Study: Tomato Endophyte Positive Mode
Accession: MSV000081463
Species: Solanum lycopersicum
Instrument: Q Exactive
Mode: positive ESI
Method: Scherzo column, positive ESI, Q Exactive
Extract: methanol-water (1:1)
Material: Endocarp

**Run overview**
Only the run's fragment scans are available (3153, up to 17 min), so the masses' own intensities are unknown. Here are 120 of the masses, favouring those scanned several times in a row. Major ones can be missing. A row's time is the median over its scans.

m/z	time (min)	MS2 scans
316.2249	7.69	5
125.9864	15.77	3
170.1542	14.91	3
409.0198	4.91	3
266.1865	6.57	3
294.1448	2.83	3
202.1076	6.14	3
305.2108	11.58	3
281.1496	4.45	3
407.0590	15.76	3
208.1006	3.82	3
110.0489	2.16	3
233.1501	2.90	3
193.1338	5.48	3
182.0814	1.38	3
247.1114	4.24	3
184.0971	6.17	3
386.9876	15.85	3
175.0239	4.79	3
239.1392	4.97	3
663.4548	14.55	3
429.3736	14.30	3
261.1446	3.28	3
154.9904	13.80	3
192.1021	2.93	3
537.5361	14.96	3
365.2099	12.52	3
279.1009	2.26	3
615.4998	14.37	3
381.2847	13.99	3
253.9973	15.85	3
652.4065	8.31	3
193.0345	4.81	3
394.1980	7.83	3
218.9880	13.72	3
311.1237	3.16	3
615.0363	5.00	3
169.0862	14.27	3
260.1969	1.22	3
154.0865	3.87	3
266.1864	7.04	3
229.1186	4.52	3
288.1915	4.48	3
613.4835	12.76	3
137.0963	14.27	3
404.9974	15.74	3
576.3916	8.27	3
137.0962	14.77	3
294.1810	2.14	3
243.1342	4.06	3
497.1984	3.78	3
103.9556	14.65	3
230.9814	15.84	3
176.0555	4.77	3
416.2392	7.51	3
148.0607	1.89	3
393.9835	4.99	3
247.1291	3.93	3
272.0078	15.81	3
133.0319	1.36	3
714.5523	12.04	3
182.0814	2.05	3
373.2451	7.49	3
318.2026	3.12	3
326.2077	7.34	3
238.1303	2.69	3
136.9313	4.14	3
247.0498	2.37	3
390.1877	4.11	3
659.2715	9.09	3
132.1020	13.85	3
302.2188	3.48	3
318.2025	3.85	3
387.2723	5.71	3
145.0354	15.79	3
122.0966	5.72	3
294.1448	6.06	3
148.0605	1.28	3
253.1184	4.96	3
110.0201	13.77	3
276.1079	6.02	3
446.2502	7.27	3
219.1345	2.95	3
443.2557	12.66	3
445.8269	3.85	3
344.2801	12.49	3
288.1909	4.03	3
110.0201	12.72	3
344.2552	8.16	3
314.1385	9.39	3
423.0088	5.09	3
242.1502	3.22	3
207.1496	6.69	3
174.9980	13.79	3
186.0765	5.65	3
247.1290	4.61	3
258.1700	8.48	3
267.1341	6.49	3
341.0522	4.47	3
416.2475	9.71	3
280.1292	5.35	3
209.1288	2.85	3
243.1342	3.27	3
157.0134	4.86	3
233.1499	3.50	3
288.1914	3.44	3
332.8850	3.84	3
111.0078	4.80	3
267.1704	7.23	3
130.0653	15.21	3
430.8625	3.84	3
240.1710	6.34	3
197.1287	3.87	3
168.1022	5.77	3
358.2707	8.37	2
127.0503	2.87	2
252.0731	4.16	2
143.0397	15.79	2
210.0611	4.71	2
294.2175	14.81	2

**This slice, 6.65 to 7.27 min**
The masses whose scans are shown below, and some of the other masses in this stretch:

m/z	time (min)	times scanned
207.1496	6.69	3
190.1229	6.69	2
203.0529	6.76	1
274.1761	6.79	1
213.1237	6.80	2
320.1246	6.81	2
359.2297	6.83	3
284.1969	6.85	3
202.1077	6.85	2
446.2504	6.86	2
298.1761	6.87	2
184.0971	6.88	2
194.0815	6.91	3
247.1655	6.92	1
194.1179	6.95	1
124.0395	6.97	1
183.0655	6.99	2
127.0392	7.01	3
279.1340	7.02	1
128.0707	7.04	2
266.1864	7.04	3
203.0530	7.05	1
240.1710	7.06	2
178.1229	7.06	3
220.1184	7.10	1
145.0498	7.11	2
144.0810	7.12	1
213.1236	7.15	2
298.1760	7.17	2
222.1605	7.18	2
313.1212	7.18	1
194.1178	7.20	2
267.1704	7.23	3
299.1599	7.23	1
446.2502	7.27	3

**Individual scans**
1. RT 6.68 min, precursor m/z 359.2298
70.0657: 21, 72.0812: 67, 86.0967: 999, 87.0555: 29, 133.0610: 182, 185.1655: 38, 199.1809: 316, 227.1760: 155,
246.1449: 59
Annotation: [M+H]+ of C16H30N4O5; a weak lead is Ile-Leu-Asn, CCC(C)C(N)C(=O)NC(CC(C)C)C(=O)NC(CC(N)=O)C(=O)O or something close to it. (p = 0.51). Likely class: Polypeptides.
Peaks: 72.0812 C4H10N+; 86.0967 C5H12N+; 133.0610 C4H9N2O3+; 199.1809 C11H23N2O+; 227.1760 C12H23N2O2+; 246.1449 C10H20N3O4+
Chance of each structure for C16H30N4O5 [M+H]+: Ile-Leu-Asn, CCC(C)C(N)C(=O)NC(CC(C)C)C(=O)NC(CC(N)=O)C(=O)O 9%; Leu-Leu-Asn, CC(C)CC(N)C(=O)NC(CC(C)C)C(=O)NC(CC(N)=O)C(=O)O 6%; Leu-Ile-Asn, CCC(C)C(NC(=O)C(N)CC(C)C)C(=O)NC(CC(N)=O)C(=O)O 5%; Ile-Ile-Asn, CCC(C)C(N)C(=O)NC(C(=O)NC(CC(N)=O)C(=O)O)C(C)CC 5%; something else 75%

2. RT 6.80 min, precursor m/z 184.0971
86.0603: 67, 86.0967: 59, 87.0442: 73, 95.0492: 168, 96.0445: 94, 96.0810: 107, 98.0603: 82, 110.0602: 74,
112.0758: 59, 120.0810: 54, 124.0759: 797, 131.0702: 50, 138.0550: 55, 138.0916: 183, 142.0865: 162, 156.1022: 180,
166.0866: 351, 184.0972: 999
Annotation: Ion formula C9H14NO3+; adduct and structure open. (p = 0.99).
Peaks: 86.0603 C4H8NO+; 86.0967 C5H12N+; 87.0442 C4H7O2+; 95.0492 C6H7O+; 96.0445 C5H6NO+; 96.0810 C6H10N+; 98.0603 C5H8NO+; 110.0602 C6H8NO+; 112.0758 C6H10NO+; 120.0810 C8H10N+; 124.0759 C7H10NO+; 131.0702 C6H11O3+; 138.0550 C7H8NO2+; 138.0916 C8H12NO+; 142.0865 C7H12NO2+; 156.1022 C8H14NO2+; 166.0866 C9H12NO2+; 184.0972 precursor

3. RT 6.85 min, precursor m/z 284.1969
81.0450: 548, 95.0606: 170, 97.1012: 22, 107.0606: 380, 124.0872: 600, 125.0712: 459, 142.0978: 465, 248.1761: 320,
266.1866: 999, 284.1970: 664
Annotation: C14H26N3O3+; most likely C14H25N3O3 as [M+H]+. No structure assigned. (p = 1.00).
Peaks: 81.0450 C4H5N2+; 95.0606 C5H7N2+; 107.0606 C6H7N2+; 124.0872 C6H10N3+; 125.0712 C6H9N2O+; 142.0978 C6H12N3O+; 248.1761 C14H22N3O+; 266.1866 C14H24N3O2+; 284.1970 precursor
Chance of each structure for C14H25N3O3 [M+H]+: CCCCCC(O)CC(=O)NC(CO)Cc1cnc[nH]1 (in silico) 7%; CCC(O)CCCCC(=O)NC(CO)Cc1cnc[nH]1 (in silico) 3%; O=C(CCCCCCCO)NC(CO)Cc1cnc[nH]1 (in silico) 3%; something else 87%

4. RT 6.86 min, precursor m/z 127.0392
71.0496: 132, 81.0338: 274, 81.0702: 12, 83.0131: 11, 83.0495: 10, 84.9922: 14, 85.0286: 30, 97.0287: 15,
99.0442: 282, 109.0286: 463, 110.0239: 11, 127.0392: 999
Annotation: Ion formula C6H7O3+; adduct and structure open. (p = 1.00).
Peaks: 71.0496 C4H7O+; 81.0338 C5H5O+; 85.0286 C4H5O2+; 99.0442 C5H7O2+; 109.0286 C6H5O2+; 127.0392 precursor

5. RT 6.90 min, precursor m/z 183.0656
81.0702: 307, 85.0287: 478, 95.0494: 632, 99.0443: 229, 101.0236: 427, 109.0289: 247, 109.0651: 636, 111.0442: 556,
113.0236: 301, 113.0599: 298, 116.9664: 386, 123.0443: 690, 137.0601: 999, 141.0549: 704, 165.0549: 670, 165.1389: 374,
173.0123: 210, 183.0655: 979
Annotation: C9H11O4+; most likely C9H10O4 as [M+H]+. No structure assigned. (p = 0.85).
Peaks: 81.0702 C6H9+; 85.0287 C4H5O2+; 95.0494 C6H7O+; 99.0443 C5H7O2+; 101.0236 C4H5O3+; 109.0289 C6H5O2+; 109.0651 C7H9O+; 111.0442 C6H7O2+; 113.0236 C5H5O3+; 113.0599 C6H9O2+; 123.0443 C7H7O2+; 137.0601 C8H9O2+; 141.0549 C7H9O3+; 165.0549 C9H9O3+; 183.0655 precursor
Chance of each structure for C9H10O4 [M+H]+: Hydroxyphenyllactic acid, O=C(O)C(O)Cc1ccc(O)cc1 15%; 2-(2,6-dioxooxan-4-yl)but-2-enal, CC=C(C=O)C1CC(=O)OC(=O)C1 5%; something else 80%

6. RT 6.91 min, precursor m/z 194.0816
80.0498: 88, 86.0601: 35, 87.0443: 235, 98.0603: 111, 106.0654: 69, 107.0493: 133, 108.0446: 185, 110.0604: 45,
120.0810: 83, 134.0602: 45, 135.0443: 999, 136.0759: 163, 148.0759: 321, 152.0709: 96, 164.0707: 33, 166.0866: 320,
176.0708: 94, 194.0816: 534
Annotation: Ion formula C10H12NO3+; adduct and structure open. (p = 0.99).
Peaks: 80.0498 C5H6N+; 87.0443 C4H7O2+; 98.0603 C5H8NO+; 106.0654 C7H8N+; 107.0493 C7H7O+; 108.0446 C6H6NO+; 110.0604 C6H8NO+; 120.0810 C8H10N+; 134.0602 C8H8NO+; 135.0443 C8H7O2+; 136.0759 C8H10NO+; 148.0759 C9H10NO+; 152.0709 C8H10NO2+; 166.0866 C9H12NO2+; 176.0708 C10H10NO2+; 194.0816 precursor

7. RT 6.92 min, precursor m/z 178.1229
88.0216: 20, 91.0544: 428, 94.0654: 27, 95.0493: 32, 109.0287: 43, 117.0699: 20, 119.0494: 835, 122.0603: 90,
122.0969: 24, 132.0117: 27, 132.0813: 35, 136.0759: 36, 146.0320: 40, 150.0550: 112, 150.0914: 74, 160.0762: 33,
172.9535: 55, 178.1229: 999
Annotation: Ion formula C11H16NO+; adduct and structure open. (p = 1.00).
Peaks: 91.0544 C7H7+; 119.0494 C8H7O+; 122.0603 C7H8NO+; 132.0813 C9H10N+; 136.0759 C8H10NO+; 150.0914 C9H12NO+; 178.1229 precursor

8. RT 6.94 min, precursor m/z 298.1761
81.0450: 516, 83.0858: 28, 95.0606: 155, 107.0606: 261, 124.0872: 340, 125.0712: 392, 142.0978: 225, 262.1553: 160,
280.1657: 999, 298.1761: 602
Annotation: C14H24N3O4+; most likely C14H23N3O4 as [M+H]+. No structure assigned. (p = 0.85).
Peaks: 81.0450 C4H5N2+; 95.0606 C5H7N2+; 107.0606 C6H7N2+; 124.0872 C6H10N3+; 125.0712 C6H9N2O+; 142.0978 C6H12N3O+; 262.1553 C14H20N3O2+; 280.1657 C14H22N3O3+; 298.1761 precursor
Chance of each structure for C14H23N3O4 [M+H]+: O=C(O)CCCCCCC(=O)NC(CO)Cc1cnc[nH]1 (in silico) 17%; something else 83%

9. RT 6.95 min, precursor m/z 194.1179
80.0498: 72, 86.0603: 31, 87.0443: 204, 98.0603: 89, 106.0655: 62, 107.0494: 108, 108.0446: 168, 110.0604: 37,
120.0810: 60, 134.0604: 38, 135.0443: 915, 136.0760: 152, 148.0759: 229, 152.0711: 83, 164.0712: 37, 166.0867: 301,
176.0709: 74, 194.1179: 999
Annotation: C11H16NO2+; most likely C11H15NO2 as [M+H]+. No structure assigned. (p = 0.85).
Peaks: 80.0498 C5H6N+; 87.0443 C4H7O2+; 98.0603 C5H8NO+; 106.0655 C7H8N+; 107.0494 C7H7O+; 108.0446 C6H6NO+; 120.0810 C8H10N+; 134.0604 C8H8NO+; 135.0443 C8H7O2+; 136.0760 C8H10NO+; 148.0759 C9H10NO+; 152.0711 C8H10NO2+; 164.0712 C9H10NO2+; 166.0867 C9H12NO2+; 194.1179 precursor
Chance of each structure: isoproterenol, CC(C)NCC(O)c1ccc(O)c(O)c1 as [M+H-H2O]+ 5%; 2-phenyl-2-(propylamino)acetic acid, CCCNC(C(=O)O)c1ccccc1 as [M+H]+ 5%; 2-phenyl-2-(propan-2-ylamino)acetic acid, CC(C)NC(C(=O)O)c1ccccc1 as [M+H]+ 3%; something else 87%

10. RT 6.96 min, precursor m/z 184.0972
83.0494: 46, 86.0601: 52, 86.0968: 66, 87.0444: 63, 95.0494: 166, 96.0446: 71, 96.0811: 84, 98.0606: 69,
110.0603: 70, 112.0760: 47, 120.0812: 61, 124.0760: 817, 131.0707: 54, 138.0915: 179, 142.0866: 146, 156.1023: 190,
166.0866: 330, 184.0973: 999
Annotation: Ion formula C9H14NO3+; adduct and structure open. (p = 0.99).
Peaks: 83.0494 C5H7O+; 86.0601 C4H8NO+; 86.0968 C5H12N+; 87.0444 C4H7O2+; 95.0494 C6H7O+; 96.0446 C5H6NO+; 96.0811 C6H10N+; 98.0606 C5H8NO+; 110.0603 C6H8NO+; 112.0760 C6H10NO+; 120.0812 C8H10N+; 124.0760 C7H10NO+; 131.0707 C6H11O3+; 138.0915 C8H12NO+; 142.0866 C7H12NO2+; 156.1023 C8H14NO2+; 166.0866 C9H12NO2+; 184.0973 precursor

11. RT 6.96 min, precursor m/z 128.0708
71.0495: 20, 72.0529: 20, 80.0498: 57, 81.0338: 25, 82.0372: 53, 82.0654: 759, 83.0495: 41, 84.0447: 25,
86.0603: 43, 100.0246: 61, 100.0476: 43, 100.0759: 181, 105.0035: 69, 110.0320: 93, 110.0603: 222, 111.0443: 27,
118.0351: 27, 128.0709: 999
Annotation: Ion formula C6H10NO2+; adduct and structure open. (p = 1.00).
Peaks: 80.0498 C5H6N+; 82.0654 C5H8N+; 83.0495 C5H7O+; 86.0603 C4H8NO+; 100.0759 C5H10NO+; 110.0603 C6H8NO+; 128.0709 precursor

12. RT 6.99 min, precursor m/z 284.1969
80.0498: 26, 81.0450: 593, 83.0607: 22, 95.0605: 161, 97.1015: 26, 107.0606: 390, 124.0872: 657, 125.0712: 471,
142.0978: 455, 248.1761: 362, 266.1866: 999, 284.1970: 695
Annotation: Ion formula C14H26N3O3+; adduct and structure open. (p = 1.00).
Peaks: 81.0450 C4H5N2+; 95.0605 C5H7N2+; 107.0606 C6H7N2+; 124.0872 C6H10N3+; 125.0712 C6H9N2O+; 142.0978 C6H12N3O+; 248.1761 C14H22N3O+; 266.1866 C14H24N3O2+; 284.1970 precursor

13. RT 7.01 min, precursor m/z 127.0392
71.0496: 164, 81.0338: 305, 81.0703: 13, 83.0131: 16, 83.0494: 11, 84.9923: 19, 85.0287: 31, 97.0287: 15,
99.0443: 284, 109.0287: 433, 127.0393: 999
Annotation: Ion formula C6H7O3+; adduct and structure open. (p = 1.00).
Peaks: 71.0496 C4H7O+; 81.0338 C5H5O+; 84.9923 C3HO3+; 85.0287 C4H5O2+; 99.0443 C5H7O2+; 109.0287 C6H5O2+; 127.0393 precursor

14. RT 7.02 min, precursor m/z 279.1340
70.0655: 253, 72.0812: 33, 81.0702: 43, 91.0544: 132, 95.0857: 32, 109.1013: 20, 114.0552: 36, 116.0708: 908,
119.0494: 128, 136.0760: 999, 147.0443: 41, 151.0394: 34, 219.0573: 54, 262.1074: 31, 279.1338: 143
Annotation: C14H18N2O4, seen as [M+H]+. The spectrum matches tyrosyl-proline, NC(Cc1ccc(O)cc1)C(=O)N1CCCC1C(=O)O (MSI level 2).
Peaks: 70.0655 C4H8N+ pyrrolinium (proline/pyrrolidine immonium); 91.0544 C7H7+ benzyl/tropylium; 114.0552 C5H8NO2+ (*N1CCCC1C(=O)O); 116.0708 C5H10NO2+ (*N1CCCC1C(=O)O); 119.0494 C8H7O+; 136.0760 C8H10NO+ tyrosine immonium; 147.0443 C9H7O2+; 262.1074 C14H16NO4+; 279.1338 precursor

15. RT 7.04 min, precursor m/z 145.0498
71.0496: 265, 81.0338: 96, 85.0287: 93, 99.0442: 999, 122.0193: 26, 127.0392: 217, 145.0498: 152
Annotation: Ion formula C6H9O4+; adduct and structure open. (p = 1.00).
Peaks: 71.0496 C4H7O+; 81.0338 C5H5O+; 85.0287 C4H5O2+; 99.0442 C5H7O2+; 127.0392 C6H7O3+; 145.0498 precursor

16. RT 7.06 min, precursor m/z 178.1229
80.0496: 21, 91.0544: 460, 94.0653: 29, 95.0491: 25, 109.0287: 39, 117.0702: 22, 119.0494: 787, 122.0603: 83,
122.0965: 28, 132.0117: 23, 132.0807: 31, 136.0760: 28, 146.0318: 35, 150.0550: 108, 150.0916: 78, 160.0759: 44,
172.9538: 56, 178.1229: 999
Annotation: Ion formula C11H16NO+; adduct and structure open. (p = 1.00).
Peaks: 91.0544 C7H7+; 119.0494 C8H7O+; 122.0603 C7H8NO+; 150.0916 C9H12NO+; 178.1229 precursor

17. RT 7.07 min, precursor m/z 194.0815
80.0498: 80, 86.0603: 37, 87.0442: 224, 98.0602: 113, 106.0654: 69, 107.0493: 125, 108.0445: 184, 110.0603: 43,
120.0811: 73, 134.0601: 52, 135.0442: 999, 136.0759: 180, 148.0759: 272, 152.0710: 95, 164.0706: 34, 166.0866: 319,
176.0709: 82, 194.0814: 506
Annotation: Ion formula C10H12NO3+; adduct and structure open. (p = 0.99).
Peaks: 80.0498 C5H6N+; 87.0442 C4H7O2+; 98.0602 C5H8NO+; 106.0654 C7H8N+; 107.0493 C7H7O+; 108.0445 C6H6NO+; 110.0603 C6H8NO+; 120.0811 C8H10N+; 134.0601 C8H8NO+; 135.0442 C8H7O2+; 136.0759 C8H10NO+; 148.0759 C9H10NO+; 152.0710 C8H10NO2+; 166.0866 C9H12NO2+; 176.0709 C10H10NO2+; 194.0814 precursor

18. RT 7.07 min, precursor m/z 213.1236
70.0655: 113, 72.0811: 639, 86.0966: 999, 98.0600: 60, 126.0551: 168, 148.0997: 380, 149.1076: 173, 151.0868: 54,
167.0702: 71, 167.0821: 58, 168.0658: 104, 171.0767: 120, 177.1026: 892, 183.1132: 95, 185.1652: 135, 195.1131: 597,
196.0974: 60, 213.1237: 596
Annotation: C10H17N2O3+; most likely C10H16N2O3 as [M+H]+. No structure assigned. (p = 0.93).
Peaks: 70.0655 C4H8N+; 72.0811 C4H10N+; 86.0966 C5H12N+; 98.0600 C5H8NO+; 126.0551 C6H8NO2+; 148.0997 C9H12N2+•; 149.1076 C9H13N2+; 151.0868 C8H11N2O+; 167.0702 C9H11O3+; 167.0821 C8H11N2O2+; 168.0658 C8H10NO3+; 171.0767 C7H11N2O3+; 177.1026 C10H13N2O+; 183.1132 C9H15N2O2+; 195.1131 C10H15N2O2+; 196.0974 C10H14NO3+; 213.1237 precursor
Chance of each structure for C10H16N2O3 [M+H]+: OCCc1cnc(CCO)c(CCO)n1 (in silico) 14%; 2-[2,6-bis(2-hydroxyethyl)pyrimidin-4-yl]ethanol, OCCc1cc(CCO)nc(CCO)n1 4%; something else 82%

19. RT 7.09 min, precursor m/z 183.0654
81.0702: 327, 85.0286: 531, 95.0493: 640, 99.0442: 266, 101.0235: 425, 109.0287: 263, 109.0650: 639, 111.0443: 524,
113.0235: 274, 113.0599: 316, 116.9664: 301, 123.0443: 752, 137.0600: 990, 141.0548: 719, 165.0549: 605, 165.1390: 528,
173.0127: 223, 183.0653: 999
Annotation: Ion formula C9H11O4+; adduct and structure open. (p = 0.99).
Peaks: 81.0702 C6H9+; 85.0286 C4H5O2+; 95.0493 C6H7O+; 99.0442 C5H7O2+; 101.0235 C4H5O3+; 109.0287 C6H5O2+; 109.0650 C7H9O+; 111.0443 C6H7O2+; 113.0235 C5H5O3+; 113.0599 C6H9O2+; 123.0443 C7H7O2+; 137.0600 C8H9O2+; 141.0548 C7H9O3+; 165.0549 C9H9O3+; 183.0653 precursor

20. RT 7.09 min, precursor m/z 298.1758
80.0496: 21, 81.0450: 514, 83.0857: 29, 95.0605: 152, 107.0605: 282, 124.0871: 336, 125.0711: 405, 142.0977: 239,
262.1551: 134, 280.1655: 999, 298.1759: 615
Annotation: C14H24N3O4+; most likely C14H23N3O4 as [M+H]+. No structure assigned. (p = 0.85).
Peaks: 81.0450 C4H5N2+; 95.0605 C5H7N2+; 107.0605 C6H7N2+; 124.0871 C6H10N3+; 125.0711 C6H9N2O+; 142.0977 C6H12N3O+; 262.1551 C14H20N3O2+; 280.1655 C14H22N3O3+; 298.1759 precursor
Chance of each structure for C14H23N3O4 [M+H]+: O=C(O)CCCCCCC(=O)NC(CO)Cc1cnc[nH]1 (in silico) 17%; something else 83%

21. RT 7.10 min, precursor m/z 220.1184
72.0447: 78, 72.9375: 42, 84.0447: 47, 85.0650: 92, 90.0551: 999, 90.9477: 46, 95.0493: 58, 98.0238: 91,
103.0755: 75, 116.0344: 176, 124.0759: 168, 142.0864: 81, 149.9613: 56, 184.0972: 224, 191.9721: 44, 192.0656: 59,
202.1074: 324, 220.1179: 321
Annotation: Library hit: pantothenic acid; C9H17NO5; [M+H]+; CC(C)(CO)C(O)C(=O)NCCC(=O)O.
Peaks: 72.0447 C3H6NO+; 85.0650 C5H9O+; 90.0551 C3H8NO2+; 95.0493 C6H7O+; 98.0238 C4H4NO2+; 103.0755 C5H11O2+ (*C(O)C(C)(C)CO); 116.0344 C4H6NO3+ (*C(=O)NCCC(=O)O); 124.0759 C7H10NO+; 142.0864 C7H12NO2+; 184.0972 C9H14NO3+; 202.1074 C9H16NO4+; 220.1179 precursor

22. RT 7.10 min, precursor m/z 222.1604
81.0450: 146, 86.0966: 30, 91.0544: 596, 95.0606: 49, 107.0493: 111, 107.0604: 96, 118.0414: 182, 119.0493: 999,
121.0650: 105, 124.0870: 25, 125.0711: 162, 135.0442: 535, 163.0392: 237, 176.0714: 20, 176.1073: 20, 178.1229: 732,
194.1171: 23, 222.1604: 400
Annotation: Ion formula C12H20N3O+; adduct and structure open. Another ion of the same compound would help confirm this. (p = 0.96).
Peaks: 81.0450 C4H5N2+; 91.0544 C7H7+; 95.0606 C5H7N2+; 107.0493 C7H7O+; 107.0604 C6H7N2+; 118.0414 C8H6O+•; 119.0493 C8H7O+; 121.0650 C8H9O+; 125.0711 C6H9N2O+; 178.1229 C11H16NO+; 222.1604 precursor

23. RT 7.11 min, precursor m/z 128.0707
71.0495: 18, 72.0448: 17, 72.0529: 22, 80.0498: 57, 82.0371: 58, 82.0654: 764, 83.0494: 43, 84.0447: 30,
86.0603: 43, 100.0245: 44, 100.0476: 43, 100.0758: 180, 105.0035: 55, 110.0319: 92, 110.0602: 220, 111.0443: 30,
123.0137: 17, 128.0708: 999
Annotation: Ion formula C6H10NO2+; adduct and structure open. (p = 1.00).
Peaks: 80.0498 C5H6N+; 82.0654 C5H8N+; 83.0494 C5H7O+; 86.0603 C4H8NO+; 100.0758 C5H10NO+; 110.0602 C6H8NO+; 128.0708 precursor

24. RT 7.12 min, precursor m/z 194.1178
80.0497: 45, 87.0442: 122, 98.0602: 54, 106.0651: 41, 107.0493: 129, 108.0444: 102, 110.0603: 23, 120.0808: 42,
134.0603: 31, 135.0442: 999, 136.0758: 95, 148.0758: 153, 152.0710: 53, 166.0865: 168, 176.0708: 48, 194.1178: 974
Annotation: Ion formula C11H16NO2+; adduct and structure open. (p = 1.00).
Peaks: 80.0497 C5H6N+; 87.0442 C4H7O2+; 98.0602 C5H8NO+; 106.0651 C7H8N+; 107.0493 C7H7O+; 108.0444 C6H6NO+; 120.0808 C8H10N+; 135.0442 C8H7O2+; 136.0758 C8H10NO+; 148.0758 C9H10NO+; 152.0710 C8H10NO2+; 166.0865 C9H12NO2+; 194.1178 precursor
Chance of each structure: isoproterenol, CC(C)NCC(O)c1ccc(O)c(O)c1 as [M+H-H2O]+ 14%; 2-phenyl-2-(propan-2-ylamino)acetic acid, CC(C)NC(C(=O)O)c1ccccc1 as [M+H]+ 6%; (4-carboxyphenyl)methyl-trimethylazanium, C[N+](C)(C)Cc1ccc(C(=O)O)cc1 as [M]+ 5%; 2-phenyl-2-(propylamino)acetic acid, CCCNC(C(=O)O)c1ccccc1 as [M+H]+ 4%; something else 71%

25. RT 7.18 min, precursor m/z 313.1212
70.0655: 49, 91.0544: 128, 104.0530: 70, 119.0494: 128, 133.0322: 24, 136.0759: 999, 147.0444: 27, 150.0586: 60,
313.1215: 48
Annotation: [M+H]+ of C14H20N2O4S; a weak lead is Tyr-Met, CSCCC(NC(=O)C(N)Cc1ccc(O)cc1)C(=O)O or something close to it. (p = 0.65).
Peaks: 70.0655 C4H8N+; 91.0544 C7H7+; 104.0530 C4H10NS+; 119.0494 C8H7O+; 136.0759 C8H10NO+; 150.0586 C5H12NO2S+; 313.1215 precursor

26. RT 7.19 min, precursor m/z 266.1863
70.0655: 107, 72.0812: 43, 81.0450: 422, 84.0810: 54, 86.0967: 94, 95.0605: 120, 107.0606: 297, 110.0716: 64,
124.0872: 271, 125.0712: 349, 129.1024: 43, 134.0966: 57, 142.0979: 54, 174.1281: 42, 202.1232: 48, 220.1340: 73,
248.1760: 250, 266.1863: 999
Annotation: Tentative composition C14H24N3O2+. A better scan would help confirm this. (p = 0.89).
Peaks: 70.0655 C4H8N+; 72.0812 C4H10N+; 81.0450 C4H5N2+; 84.0810 C5H10N+; 86.0967 C5H12N+; 95.0605 C5H7N2+; 107.0606 C6H7N2+; 110.0716 C5H8N3+; 124.0872 C6H10N3+; 125.0712 C6H9N2O+; 129.1024 C6H13N2O+; 134.0966 C9H12N+; 142.0979 C6H12N3O+; 174.1281 C12H16N+; 202.1232 C13H16NO+; 220.1340 C13H18NO2+; 248.1760 C14H22N3O+; 266.1863 precursor

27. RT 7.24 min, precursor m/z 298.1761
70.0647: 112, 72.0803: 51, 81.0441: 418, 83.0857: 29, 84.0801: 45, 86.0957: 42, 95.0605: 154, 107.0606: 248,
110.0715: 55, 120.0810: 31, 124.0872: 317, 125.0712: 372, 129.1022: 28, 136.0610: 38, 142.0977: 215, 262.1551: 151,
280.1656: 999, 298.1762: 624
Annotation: C14H24N3O4+; most likely C14H23N3O4 as [M+H]+. No structure assigned. (p = 0.85).
Peaks: 70.0647 C4H8N+; 72.0803 C4H10N+; 81.0441 C4H5N2+; 84.0801 C5H10N+; 86.0957 C5H12N+; 95.0605 C5H7N2+; 107.0606 C6H7N2+; 110.0715 C5H8N3+; 124.0872 C6H10N3+; 125.0712 C6H9N2O+; 142.0977 C6H12N3O+; 262.1551 C14H20N3O2+; 280.1656 C14H22N3O3+; 298.1762 precursor
Chance of each structure for C14H23N3O4 [M+H]+: O=C(O)CCCCCCC(=O)NC(CO)Cc1cnc[nH]1 (in silico) 17%; something else 83%

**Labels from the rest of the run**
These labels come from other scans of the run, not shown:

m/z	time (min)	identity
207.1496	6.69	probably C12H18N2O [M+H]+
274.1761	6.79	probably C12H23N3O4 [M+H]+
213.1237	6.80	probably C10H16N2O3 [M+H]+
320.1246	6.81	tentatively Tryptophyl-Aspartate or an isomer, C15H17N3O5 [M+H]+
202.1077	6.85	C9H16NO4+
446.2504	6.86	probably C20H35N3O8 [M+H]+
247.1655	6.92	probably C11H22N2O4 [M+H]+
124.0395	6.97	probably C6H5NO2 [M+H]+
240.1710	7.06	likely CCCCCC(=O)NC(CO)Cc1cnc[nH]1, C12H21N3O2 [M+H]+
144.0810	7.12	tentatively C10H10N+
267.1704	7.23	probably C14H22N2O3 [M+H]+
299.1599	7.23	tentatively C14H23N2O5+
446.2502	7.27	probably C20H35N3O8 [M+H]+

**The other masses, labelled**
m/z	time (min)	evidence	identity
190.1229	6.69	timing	probably [M+H-NH3]+ of the molecule that gives 207.1496 (C12H18N2O)
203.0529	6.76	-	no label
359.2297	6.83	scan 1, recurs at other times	tentatively Ile-Leu-Asn or an isomer, C16H30N4O5 [M+H]+ (perhaps background, or a peak's tail)
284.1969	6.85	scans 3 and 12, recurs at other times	probably C14H25N3O3 [M+H]+ (perhaps background, or a peak's tail)
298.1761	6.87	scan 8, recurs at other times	probably C14H23N3O4 [M+H]+ (perhaps background, or a peak's tail)
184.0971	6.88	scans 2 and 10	C9H14NO3+
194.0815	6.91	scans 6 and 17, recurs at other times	C10H12NO3+ (perhaps background, or a peak's tail)
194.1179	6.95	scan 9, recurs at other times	probably C11H15NO2 [M+H]+ (perhaps background, or a peak's tail)
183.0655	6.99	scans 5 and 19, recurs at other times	probably C9H10O4 [M+H]+ (perhaps background, or a peak's tail)
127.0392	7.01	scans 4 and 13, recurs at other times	C6H7O3+ (perhaps background, or a peak's tail)
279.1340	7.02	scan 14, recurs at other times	putatively tyrosyl-proline, C14H18N2O4 [M+H]+ (perhaps background, or a peak's tail)
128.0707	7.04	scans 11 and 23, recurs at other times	C6H10NO2+ (perhaps background, or a peak's tail)
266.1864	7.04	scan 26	tentatively C14H24N3O2+
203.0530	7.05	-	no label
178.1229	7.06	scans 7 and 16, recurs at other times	C11H16NO+ (perhaps background, or a peak's tail)
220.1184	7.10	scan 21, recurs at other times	putatively pantothenic acid, C9H17NO5 [M+H]+ (perhaps background, or a peak's tail)
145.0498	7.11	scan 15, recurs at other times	C6H9O4+ (perhaps background, or a peak's tail)
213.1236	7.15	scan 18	probably C10H16N2O3 [M+H]+
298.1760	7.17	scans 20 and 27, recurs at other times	probably C14H23N3O4 [M+H]+ (perhaps background, or a peak's tail)
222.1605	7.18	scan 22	probably C12H20N3O+
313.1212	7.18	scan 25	tentatively Tyr-Met or an isomer, C14H20N2O4S [M+H]+
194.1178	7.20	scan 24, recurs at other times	C11H16NO2+ (perhaps background, or a peak's tail)

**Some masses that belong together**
- At 6.69 min, 2 masses probably come from one molecule, C12H18N2O: 207.1496 [M+H]+ and 190.1229 [M+H-NH3]+.